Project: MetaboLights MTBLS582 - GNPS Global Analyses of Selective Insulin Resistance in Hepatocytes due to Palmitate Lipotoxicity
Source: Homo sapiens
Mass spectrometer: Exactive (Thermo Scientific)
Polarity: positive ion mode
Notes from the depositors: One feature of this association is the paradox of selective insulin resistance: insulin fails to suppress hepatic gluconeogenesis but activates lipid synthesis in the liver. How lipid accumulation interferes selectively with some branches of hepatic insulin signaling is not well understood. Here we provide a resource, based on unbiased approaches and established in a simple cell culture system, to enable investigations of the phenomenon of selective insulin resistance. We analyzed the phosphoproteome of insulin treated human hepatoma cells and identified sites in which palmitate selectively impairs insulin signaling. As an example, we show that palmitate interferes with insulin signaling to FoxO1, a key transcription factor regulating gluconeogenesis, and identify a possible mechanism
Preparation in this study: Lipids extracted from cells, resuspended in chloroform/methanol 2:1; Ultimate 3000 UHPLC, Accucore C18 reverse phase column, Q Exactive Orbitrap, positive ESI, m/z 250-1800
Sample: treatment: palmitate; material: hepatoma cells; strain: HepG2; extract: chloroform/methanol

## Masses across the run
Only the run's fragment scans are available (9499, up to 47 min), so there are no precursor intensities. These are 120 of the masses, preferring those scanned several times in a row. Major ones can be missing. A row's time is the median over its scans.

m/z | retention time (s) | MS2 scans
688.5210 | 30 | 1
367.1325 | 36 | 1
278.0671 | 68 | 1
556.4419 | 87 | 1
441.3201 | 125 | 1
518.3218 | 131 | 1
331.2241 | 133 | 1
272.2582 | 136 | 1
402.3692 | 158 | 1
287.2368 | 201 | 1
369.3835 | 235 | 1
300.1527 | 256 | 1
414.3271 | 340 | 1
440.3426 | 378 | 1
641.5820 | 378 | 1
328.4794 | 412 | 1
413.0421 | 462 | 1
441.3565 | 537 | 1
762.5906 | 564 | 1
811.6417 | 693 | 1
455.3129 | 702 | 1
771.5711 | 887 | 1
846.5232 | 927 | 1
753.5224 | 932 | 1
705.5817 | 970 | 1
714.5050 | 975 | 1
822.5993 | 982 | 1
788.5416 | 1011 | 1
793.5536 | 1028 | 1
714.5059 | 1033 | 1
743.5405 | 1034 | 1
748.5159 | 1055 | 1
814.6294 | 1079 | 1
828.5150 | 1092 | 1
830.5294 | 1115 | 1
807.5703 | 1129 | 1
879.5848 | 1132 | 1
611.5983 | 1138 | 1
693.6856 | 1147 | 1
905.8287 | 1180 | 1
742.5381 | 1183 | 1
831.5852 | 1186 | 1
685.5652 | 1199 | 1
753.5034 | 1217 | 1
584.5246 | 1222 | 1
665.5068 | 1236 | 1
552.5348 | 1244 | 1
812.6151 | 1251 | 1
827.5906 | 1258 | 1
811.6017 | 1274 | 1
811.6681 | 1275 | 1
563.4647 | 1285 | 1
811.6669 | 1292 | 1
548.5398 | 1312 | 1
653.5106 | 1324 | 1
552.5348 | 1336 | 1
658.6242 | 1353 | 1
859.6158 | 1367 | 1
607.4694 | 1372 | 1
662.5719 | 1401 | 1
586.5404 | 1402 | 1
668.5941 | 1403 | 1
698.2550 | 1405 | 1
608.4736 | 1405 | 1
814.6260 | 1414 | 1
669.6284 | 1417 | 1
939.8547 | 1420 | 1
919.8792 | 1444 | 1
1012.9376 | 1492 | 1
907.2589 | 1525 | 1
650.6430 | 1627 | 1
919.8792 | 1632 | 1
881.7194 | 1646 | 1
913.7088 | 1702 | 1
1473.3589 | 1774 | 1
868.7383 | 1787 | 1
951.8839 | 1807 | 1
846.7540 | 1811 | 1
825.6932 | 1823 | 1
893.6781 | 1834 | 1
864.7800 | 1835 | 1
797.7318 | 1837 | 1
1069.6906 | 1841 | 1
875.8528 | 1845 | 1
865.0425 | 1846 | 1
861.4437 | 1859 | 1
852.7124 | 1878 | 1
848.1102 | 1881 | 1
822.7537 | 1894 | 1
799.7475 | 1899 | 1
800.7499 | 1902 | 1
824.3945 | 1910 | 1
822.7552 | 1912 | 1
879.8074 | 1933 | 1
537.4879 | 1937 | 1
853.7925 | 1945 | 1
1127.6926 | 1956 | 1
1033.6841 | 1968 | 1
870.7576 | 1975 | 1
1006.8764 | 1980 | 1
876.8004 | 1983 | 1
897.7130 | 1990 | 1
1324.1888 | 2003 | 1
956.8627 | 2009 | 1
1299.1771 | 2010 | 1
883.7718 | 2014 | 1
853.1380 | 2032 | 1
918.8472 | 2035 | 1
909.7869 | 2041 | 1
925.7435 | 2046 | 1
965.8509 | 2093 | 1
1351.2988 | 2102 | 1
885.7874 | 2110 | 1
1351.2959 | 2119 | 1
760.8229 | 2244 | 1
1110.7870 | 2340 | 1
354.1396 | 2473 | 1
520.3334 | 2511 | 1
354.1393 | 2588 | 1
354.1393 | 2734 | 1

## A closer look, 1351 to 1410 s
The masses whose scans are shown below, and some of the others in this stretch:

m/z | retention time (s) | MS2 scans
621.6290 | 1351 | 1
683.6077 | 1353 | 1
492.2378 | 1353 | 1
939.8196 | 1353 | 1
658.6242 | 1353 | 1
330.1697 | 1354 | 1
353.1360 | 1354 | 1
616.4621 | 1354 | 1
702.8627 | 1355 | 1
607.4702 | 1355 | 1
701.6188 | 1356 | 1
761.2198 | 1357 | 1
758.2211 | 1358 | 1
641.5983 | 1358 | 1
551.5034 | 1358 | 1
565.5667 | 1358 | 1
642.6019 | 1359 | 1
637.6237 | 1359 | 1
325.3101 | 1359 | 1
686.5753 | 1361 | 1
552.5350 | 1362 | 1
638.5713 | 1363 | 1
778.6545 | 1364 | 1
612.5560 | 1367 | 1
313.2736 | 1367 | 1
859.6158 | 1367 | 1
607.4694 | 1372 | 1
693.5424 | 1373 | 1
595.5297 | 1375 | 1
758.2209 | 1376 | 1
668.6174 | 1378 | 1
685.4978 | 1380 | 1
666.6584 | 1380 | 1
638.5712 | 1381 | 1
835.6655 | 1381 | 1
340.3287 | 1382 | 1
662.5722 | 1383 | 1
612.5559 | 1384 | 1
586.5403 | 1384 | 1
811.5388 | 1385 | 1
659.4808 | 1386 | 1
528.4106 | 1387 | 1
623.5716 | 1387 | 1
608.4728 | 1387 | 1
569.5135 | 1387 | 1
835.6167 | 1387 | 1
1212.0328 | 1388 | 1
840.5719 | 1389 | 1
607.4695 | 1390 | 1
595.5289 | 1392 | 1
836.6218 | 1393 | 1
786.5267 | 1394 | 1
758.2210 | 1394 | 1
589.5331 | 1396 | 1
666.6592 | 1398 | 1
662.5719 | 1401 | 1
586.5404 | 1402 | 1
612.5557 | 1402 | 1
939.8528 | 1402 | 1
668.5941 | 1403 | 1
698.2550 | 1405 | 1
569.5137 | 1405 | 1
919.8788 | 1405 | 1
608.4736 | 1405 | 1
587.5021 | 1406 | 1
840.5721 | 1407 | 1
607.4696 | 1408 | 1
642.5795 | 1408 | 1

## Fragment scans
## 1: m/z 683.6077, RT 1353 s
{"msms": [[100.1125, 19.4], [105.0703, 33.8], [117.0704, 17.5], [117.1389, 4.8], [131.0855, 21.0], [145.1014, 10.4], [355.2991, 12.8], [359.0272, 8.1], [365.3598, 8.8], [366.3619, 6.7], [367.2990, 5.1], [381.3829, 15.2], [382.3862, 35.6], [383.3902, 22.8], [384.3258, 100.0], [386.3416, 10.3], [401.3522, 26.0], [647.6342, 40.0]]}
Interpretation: Mass differences fit HCl to 647.6342. Low-mass fragments fit 145.1014 C11H13+, 131.0855 C10H11+, 117.0704 C9H9+, 105.0703 C8H9+, 100.1125 C6H14N+.

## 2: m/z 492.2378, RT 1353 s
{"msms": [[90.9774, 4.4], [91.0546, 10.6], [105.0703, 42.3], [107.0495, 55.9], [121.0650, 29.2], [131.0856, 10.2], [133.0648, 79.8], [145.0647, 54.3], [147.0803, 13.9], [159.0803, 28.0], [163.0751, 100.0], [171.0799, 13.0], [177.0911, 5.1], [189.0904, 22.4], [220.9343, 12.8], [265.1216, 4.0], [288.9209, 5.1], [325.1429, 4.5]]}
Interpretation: Likely formula C29H30O6 ([M+NH4]+, ion C29H34NO6+). Class: Benzene and substituted derivatives.
Candidates for C29H30O6 [M+NH4]+, with the chance of each: c1ccc(OCC2CO2)c(Cc2cccc(Cc3ccccc3OCC3CO3)c2OCC2CO2)c1 (0.09); CC(c1ccc(OCC2CO2)cc1)(c1ccc(OCC2CO2)cc1)c1ccc(OCC2CO2)cc1 (0.06); c1cc(OCC2CO2)ccc1Cc1ccc(Cc2ccc(OCC3CO3)cc2)c(OCC2CO2)c1 (0.04); not listed (0.81)
Assigned peaks: 91.0546: C7H7+; 105.0703: C8H9+; 107.0495: C7H7O+; 121.0650: C8H9O+; 131.0856: C10H11+; 133.0648: C9H9O+; 145.0647: C10H9O+; 147.0803: C10H11O+; 159.0803: C11H11O+; 163.0751: C10H11O2+; 177.0911: C11H13O2+

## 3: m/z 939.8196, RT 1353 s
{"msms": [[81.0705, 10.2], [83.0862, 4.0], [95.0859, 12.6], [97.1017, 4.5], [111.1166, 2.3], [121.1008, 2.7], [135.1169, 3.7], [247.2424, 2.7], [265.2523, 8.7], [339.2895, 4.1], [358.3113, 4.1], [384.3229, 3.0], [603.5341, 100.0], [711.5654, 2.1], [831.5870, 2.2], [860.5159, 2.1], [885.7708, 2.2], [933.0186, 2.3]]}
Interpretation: Low-mass fragments fit 95.0859 C7H11+, 81.0705 C6H9+.

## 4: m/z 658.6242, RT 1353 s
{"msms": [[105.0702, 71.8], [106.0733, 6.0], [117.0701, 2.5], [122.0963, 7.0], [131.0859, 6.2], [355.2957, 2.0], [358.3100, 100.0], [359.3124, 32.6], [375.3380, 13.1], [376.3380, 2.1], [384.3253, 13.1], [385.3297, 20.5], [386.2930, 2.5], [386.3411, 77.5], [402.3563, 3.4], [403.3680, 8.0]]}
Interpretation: Low-mass fragments fit 131.0859 C10H11+, 105.0702 C8H9+.

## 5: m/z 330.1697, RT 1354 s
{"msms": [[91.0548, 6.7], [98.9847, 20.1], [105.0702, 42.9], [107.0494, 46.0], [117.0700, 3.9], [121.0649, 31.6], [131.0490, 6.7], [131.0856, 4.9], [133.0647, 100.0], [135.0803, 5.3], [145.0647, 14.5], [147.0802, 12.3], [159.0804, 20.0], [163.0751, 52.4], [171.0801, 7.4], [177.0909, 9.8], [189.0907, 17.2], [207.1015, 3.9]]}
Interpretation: [M+NH4]+ of C19H20O4; a weak lead is c1cc(OCC2CO2)ccc1Cc1ccc(OCC2CO2)cc1 or something close to it. Class: Benzene and substituted derivatives.
Candidates for C19H20O4 [M+NH4]+, with the chance of each: c1cc(OCC2CO2)ccc1Cc1ccc(OCC2CO2)cc1 (0.18); c1ccc(OCC2CO2)c(Cc2ccccc2OCC2CO2)c1 (0.12); c1ccc(OCC2CO2)c(Cc2ccc(OCC3CO3)cc2)c1 (0.07); not listed (0.63)
Assigned peaks: 91.0548: C7H7+; 105.0702: C8H9+; 107.0494: C7H7O+; 121.0649: C8H9O+; 131.0490: C9H7O+; 131.0856: C10H11+; 133.0647: C9H9O+; 135.0803: C9H11O+; 145.0647: C10H9O+; 147.0802: C10H11O+; 159.0804: C11H11O+; 163.0751: C10H11O2+; 171.0801: C12H11O+; 177.0909: C11H13O2+

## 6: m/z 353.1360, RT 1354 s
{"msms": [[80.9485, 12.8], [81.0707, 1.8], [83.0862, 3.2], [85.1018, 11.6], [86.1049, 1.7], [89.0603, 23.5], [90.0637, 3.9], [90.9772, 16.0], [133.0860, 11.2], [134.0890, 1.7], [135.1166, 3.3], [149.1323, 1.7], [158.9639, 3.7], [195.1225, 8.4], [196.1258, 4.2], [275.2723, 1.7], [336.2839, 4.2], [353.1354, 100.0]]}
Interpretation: Low-mass fragments fit 133.0860 C6H13O3+, 89.0603 C4H9O2+, 85.1018 C6H13+, 83.0862 C6H11+, 81.0707 C6H9+.

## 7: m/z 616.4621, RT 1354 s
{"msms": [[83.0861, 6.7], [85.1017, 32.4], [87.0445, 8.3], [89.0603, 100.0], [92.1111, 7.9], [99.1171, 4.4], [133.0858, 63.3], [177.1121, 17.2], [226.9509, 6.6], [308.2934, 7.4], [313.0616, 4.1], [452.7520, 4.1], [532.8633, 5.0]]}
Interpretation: [M+NH4]+ of C30H62O11; a weak lead is CCCCCCCCCCOCCOCCOCCOCCOCCOCCOCCOCCOCCOCCO or something close to it. Class: Organooxygen compounds.
Candidates for C30H62O11 [M+NH4]+, with the chance of each: CCCCCCCCCCOCCOCCOCCOCCOCCOCCOCCOCCOCCOCCO (0.36); not listed (0.64)
Assigned peaks: 83.0861: C6H11+; 85.1017: C6H13+; 87.0445: C4H7O2+; 89.0603: C4H9O2+; 99.1171: C7H15+; 133.0858: C6H13O3+; 177.1121: C8H17O4+

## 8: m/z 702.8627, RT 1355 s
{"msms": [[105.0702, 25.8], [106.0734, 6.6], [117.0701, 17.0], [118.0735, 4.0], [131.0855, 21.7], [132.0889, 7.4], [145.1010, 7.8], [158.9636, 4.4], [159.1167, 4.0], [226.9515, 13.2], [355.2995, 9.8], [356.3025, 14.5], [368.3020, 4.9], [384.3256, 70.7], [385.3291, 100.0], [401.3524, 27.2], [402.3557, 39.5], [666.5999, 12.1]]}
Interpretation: Low-mass fragments fit 131.0855 C10H11+, 117.0701 C9H9+, 105.0702 C8H9+.

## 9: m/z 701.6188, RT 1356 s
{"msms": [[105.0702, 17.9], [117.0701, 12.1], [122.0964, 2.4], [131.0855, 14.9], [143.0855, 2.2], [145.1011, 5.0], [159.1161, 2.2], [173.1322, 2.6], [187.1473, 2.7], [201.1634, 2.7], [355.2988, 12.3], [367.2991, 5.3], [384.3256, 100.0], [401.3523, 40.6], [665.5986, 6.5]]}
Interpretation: Ion formula probably C44H81N2O4+. Class: Fatty Acyls.
Candidates for C44H80N2O4 [M+H]+, with the chance of each: CCCCCCC(O)CCCCCCCCCCC(=O)NCc1cccc(CNC(=O)CCCCCCCCCCC(O)CCCCCC)c1 (0.42); not listed (0.58)
Assigned peaks: 105.0702: C8H9+; 117.0701: C9H9+; 131.0855: C10H11+; 145.1011: C11H13+; 665.5986: C44H77N2O2+ (loss of 2 H2O)

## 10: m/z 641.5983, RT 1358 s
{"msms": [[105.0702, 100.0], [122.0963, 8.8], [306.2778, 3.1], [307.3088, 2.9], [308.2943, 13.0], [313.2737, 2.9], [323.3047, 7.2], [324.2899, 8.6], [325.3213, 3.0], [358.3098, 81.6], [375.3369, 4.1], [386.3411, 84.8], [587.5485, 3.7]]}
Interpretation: Ion formula probably C42H77N2O2+. This scan alone may not settle the call.

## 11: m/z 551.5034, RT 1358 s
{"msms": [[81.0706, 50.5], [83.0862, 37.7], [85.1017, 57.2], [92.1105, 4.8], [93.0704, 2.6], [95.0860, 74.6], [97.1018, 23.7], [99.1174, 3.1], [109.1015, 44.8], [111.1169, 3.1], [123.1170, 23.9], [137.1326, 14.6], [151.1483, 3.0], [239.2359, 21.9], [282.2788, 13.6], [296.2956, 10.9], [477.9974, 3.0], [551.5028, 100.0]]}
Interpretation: Ion formula C35H67O4+; adduct and structure open. Class: Glycerolipids.
Assigned peaks: 81.0706: C6H9+; 83.0862: C6H11+; 85.1017: C6H13+; 95.0860: C7H11+; 97.1018: C7H13+; 99.1174: C7H15+; 109.1015: C8H13+; 111.1169: C8H15+; 123.1170: C9H15+; 137.1326: C10H17+; 151.1483: C11H19+; 551.5028: C35H67O4+ precursor

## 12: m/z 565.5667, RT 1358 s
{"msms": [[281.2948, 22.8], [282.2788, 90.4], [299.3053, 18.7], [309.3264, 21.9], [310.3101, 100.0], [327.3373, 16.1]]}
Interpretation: Ion formula C36H73N2O2+; adduct and structure open.

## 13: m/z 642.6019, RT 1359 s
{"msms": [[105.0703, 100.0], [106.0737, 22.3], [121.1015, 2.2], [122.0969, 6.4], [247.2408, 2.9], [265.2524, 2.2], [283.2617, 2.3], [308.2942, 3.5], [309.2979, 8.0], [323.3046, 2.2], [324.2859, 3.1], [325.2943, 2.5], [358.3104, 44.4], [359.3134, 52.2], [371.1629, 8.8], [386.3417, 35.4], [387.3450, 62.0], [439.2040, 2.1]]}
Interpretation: Low-mass fragments fit 122.0969 C8H12N+, 105.0703 C8H9+.

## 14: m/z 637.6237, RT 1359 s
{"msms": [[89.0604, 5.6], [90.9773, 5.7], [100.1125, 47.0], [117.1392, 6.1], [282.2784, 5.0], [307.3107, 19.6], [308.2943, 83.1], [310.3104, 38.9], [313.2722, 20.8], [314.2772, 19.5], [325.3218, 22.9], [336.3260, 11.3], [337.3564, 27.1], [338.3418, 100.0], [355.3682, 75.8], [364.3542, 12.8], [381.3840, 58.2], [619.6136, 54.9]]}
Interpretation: Likely formula C40H80N2O3 ([M+H]+, ion C40H81N2O3+).

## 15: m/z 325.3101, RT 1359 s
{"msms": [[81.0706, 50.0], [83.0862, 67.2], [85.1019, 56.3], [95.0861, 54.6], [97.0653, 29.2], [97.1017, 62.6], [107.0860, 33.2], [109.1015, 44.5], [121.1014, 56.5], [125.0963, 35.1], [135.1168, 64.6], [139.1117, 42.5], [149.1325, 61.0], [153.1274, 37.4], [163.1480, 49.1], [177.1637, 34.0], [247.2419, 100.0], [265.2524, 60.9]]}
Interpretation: Low-mass fragments fit 125.0963 C8H13O+, 121.1014 C9H13+, 109.1015 C8H13+, 107.0860 C8H11+, 97.1017 C7H13+, 97.0653 C6H9O+, 95.0861 C7H11+, 85.1019 C6H13+, 83.0862 C6H11+, 81.0706 C6H9+.

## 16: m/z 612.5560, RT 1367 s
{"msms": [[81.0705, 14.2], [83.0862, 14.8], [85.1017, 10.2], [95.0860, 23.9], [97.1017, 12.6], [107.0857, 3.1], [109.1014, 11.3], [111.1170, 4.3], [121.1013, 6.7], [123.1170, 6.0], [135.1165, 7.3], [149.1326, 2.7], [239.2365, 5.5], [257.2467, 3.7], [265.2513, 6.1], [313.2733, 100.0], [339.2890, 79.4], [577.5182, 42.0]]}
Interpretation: Fragments are those of a diacylglycerol. Mass fits DG 16:0_18:1, C37H70O5, as [M+NH4]+.
Assigned peaks: 81.0705: C6H9+; 83.0862: C6H11+; 85.1017: C6H13+; 95.0860: C7H11+; 97.1017: C7H13+; 109.1014: C8H13+; 111.1170: C8H15+; 121.1013: C9H13+; 123.1170: C9H15+; 135.1165: C10H15+

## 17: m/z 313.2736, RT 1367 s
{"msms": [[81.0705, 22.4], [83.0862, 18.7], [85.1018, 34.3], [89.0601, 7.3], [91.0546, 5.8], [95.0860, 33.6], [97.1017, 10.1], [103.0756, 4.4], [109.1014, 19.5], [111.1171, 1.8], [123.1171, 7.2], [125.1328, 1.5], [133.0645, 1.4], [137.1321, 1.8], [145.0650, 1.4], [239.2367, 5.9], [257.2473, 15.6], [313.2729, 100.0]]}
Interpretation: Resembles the [M+H-H2O]+ spectrum of MG 14:0 (m/z 285.2424); the precursor differs by +C2H4. That gives C19H37O3+. The link is tentative.
Assigned peaks: 81.0705: C6H9+; 83.0862: C6H11+; 85.1018: C6H13+; 95.0860: C7H11+; 97.1017: C7H13+; 103.0756: C5H11O2+; 109.1014: C8H13+; 111.1171: C8H15+; 123.1171: C9H15+; 125.1328: C9H17+; 137.1321: C10H17+; 313.2729: C19H37O3+ precursor

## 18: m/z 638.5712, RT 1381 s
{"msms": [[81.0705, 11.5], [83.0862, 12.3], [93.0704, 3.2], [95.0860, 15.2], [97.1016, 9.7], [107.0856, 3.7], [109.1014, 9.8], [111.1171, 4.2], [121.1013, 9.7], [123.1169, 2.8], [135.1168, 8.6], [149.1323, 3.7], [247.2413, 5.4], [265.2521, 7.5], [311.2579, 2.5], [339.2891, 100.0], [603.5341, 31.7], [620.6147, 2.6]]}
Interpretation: DG 18:1_18:1, C39H72O5, [M+NH4]+; diacylglycerol by its class-specific fragments.
Assigned peaks: 81.0705: C6H9+; 83.0862: C6H11+; 95.0860: C7H11+; 97.1016: C7H13+; 109.1014: C8H13+; 111.1171: C8H15+; 121.1013: C9H13+; 135.1168: C10H15+

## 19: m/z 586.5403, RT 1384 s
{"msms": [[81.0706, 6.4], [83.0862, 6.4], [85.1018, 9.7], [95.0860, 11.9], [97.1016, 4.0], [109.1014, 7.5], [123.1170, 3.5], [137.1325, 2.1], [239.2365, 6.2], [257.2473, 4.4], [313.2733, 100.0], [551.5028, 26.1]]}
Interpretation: Lipid: DG 16:0_16:0 (C35H68O5, [M+NH4]+).
Assigned peaks: 81.0706: C6H9+; 83.0862: C6H11+; 85.1018: C6H13+; 95.0860: C7H11+; 97.1016: C7H13+; 109.1014: C8H13+

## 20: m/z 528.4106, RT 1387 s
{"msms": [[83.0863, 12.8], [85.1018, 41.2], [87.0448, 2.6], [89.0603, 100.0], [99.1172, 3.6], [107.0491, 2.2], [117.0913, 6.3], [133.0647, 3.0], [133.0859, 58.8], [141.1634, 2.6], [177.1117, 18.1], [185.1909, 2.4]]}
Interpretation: [M+NH4]+ of C26H54O9; a weak lead is CCCCCCCCCCOCCOCCOCCOCCOCCOCCOCCOCCO or something close to it. Class: Organooxygen compounds.
Candidates for C26H54O9 [M+NH4]+, with the chance of each: CCCCCCCCCCOCCOCCOCCOCCOCCOCCOCCOCCO (0.47); CC(C)CCCCCCCOCCOCCOCCOCCOCCOCCOCCOCCO (0.08); CCCCCC(CCC)COCCOCCOCCOCCOCCOCCOCCOCCO (0.04); not listed (0.41)
Assigned peaks: 83.0863: C6H11+; 85.1018: C6H13+; 89.0603: C4H9O2+; 117.0913: C6H13O2+; 133.0859: C6H13O3+

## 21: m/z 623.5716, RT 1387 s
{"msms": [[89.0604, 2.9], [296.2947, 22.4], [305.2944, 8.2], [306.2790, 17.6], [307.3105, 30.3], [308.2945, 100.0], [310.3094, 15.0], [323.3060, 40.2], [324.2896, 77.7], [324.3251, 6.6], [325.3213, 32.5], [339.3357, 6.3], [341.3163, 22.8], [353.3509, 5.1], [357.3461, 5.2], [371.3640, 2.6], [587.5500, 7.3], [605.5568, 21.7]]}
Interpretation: Likely formula C38H74N2O4 ([M+H]+, ion C38H75N2O4+).

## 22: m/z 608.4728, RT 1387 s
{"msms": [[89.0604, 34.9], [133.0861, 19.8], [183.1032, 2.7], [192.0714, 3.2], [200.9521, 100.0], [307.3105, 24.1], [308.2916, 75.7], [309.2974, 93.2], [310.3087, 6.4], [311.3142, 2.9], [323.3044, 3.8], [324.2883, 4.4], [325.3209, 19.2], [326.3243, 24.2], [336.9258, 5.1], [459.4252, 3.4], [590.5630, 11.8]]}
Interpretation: Low-mass fragments fit 133.0861 C6H13O3+, 89.0604 C4H9O2+.

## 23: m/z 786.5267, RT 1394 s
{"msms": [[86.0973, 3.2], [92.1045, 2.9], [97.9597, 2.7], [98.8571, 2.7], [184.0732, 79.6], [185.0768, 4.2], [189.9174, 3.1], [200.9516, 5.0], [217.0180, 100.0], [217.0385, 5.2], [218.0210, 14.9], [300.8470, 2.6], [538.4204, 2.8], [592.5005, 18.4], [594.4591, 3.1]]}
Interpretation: Ion formula probably C42H77NO10P+.

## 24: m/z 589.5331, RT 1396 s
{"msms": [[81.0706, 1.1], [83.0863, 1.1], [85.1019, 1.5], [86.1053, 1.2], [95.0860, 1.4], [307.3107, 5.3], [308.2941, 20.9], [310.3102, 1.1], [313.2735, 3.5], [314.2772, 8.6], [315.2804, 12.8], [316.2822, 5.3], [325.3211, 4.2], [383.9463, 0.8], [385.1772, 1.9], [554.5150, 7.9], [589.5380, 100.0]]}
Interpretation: Low-mass fragments fit 95.0860 C7H11+, 85.1019 C6H13+, 83.0863 C6H11+, 81.0706 C6H9+.

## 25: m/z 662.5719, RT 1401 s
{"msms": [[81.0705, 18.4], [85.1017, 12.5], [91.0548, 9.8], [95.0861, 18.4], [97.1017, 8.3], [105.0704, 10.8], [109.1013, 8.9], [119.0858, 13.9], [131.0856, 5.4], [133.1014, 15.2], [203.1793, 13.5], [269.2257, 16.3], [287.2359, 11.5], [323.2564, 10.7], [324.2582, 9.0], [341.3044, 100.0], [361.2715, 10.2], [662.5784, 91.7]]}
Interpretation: Low-mass fragments fit 133.1014 C10H13+, 131.0856 C10H11+, 119.0858 C9H11+, 109.1013 C8H13+, 105.0704 C8H9+, 97.1017 C7H13+, 95.0861 C7H11+, 91.0548 C7H7+, 85.1017 C6H13+, 81.0705 C6H9+.

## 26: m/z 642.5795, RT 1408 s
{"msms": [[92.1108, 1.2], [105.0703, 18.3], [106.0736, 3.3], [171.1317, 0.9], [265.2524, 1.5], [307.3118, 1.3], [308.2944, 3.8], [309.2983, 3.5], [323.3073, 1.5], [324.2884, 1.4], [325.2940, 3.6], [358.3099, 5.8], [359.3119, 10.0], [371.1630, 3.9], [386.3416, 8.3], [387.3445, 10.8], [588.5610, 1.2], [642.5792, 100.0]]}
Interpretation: Ion formula C40H77NNaO3+; adduct and structure open. This ion alone may not settle the call.
Assigned peaks: 105.0703: C8H9+; 308.2944: C18H39NNaO+; 324.2884: C18H39NNaO2+; 358.3099: C22H41NNaO+; 386.3416: C24H45NNaO+; 642.5792: C40H77NNaO3+ precursor

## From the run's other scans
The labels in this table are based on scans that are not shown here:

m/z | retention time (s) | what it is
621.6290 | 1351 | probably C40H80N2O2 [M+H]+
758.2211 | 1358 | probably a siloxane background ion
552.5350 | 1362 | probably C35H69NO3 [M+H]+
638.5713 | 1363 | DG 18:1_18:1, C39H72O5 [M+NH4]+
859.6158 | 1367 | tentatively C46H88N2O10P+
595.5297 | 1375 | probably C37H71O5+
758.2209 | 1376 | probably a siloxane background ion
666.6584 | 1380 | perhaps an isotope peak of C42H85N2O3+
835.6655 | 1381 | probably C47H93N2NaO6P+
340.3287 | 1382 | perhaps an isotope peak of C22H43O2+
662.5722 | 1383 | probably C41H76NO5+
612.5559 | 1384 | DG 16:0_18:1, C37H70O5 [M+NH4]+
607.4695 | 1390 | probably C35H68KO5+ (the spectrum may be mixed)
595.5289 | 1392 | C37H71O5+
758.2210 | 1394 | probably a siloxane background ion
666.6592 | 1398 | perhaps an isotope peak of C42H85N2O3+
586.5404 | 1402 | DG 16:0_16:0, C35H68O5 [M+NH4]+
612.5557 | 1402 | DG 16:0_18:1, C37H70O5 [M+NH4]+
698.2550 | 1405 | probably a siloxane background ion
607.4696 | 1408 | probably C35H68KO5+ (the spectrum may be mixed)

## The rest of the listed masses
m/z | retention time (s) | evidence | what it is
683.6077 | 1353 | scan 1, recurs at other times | no label (perhaps background, or a peak's tail)
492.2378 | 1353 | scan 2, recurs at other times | probably C29H30O6 [M+NH4]+ (perhaps background, or a peak's tail)
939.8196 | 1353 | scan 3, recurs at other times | no label (perhaps background, or a peak's tail)
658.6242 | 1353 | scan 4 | no label
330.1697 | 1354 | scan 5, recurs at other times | tentatively c1cc(OCC2CO2)ccc1Cc1ccc(OCC2CO2)cc1 or an isomer, C19H20O4 [M+NH4]+, usually a lab contaminant (perhaps background, or a peak's tail)
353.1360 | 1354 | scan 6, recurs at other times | no label (perhaps background, or a peak's tail)
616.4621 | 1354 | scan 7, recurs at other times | tentatively CCCCCCCCCCOCCOCCOCCOCCOCCOCCOCCOCCOCCOCCO or an isomer, C30H62O11 [M+NH4]+, usually a lab contaminant (perhaps background, or a peak's tail)
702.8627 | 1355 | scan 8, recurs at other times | no label (perhaps background, or a peak's tail)
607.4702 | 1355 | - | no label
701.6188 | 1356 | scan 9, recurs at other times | tentatively C44H81N2O4+ (perhaps background, or a peak's tail)
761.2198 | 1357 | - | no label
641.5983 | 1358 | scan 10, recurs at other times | tentatively C42H77N2O2+ (perhaps background, or a peak's tail)
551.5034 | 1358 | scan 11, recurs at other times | C35H67O4+ (perhaps background, or a peak's tail)
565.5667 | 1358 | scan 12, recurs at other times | probably C36H73N2O2+ (perhaps background, or a peak's tail)
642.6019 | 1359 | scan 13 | no label
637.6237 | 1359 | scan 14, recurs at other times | probably C40H80N2O3 [M+H]+ (perhaps background, or a peak's tail)
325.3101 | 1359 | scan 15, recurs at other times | no label (perhaps background, or a peak's tail)
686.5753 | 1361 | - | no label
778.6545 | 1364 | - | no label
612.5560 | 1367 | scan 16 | DG 16:0_18:1, C37H70O5 [M+NH4]+
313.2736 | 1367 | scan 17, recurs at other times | C19H37O3+ (perhaps background, or a peak's tail)
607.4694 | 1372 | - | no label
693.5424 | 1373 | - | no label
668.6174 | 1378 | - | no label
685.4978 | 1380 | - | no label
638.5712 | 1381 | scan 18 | DG 18:1_18:1, C39H72O5 [M+NH4]+
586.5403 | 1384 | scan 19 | DG 16:0_16:0, C35H68O5 [M+NH4]+
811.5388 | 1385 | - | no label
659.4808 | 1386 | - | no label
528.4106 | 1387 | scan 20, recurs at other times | tentatively CCCCCCCCCCOCCOCCOCCOCCOCCOCCOCCOCCO or an isomer, C26H54O9 [M+NH4]+, usually a lab contaminant (perhaps background, or a peak's tail)
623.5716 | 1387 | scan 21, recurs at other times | probably C38H74N2O4 [M+H]+ (perhaps background, or a peak's tail)
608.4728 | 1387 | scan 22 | no label
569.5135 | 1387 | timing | probably [M+H]+ of the molecule that gives 586.5403 (DG 16:0_16:0)
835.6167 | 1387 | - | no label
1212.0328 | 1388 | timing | probably [2M+Na]+ of the molecule that gives 612.5559 (DG 16:0_18:1)
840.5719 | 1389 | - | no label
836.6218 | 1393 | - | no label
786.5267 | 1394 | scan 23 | tentatively C42H77NO10P+
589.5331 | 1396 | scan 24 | no label
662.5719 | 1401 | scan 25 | no label
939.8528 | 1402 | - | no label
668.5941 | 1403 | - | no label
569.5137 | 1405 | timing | probably [M+H]+ of the molecule that gives 586.5404 (DG 16:0_16:0)
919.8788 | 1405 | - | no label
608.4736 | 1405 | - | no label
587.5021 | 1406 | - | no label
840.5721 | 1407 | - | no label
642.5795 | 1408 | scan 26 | probably C40H77NNaO3+

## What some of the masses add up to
- At 1384 s, 2 masses probably come from one molecule, DG 16:0_18:1 (C37H70O5): 612.5559 [M+NH4]+ and 1212.0328 [2M+Na]+.
- At 1384 s, 2 masses probably come from one molecule, DG 16:0_16:0 (C35H68O5): 586.5403 [M+NH4]+ and 569.5135 [M+H]+.
- At 1402 s, 2 masses probably come from one molecule, DG 16:0_16:0 (C35H68O5): 586.5404 [M+NH4]+ and 569.5137 [M+H]+.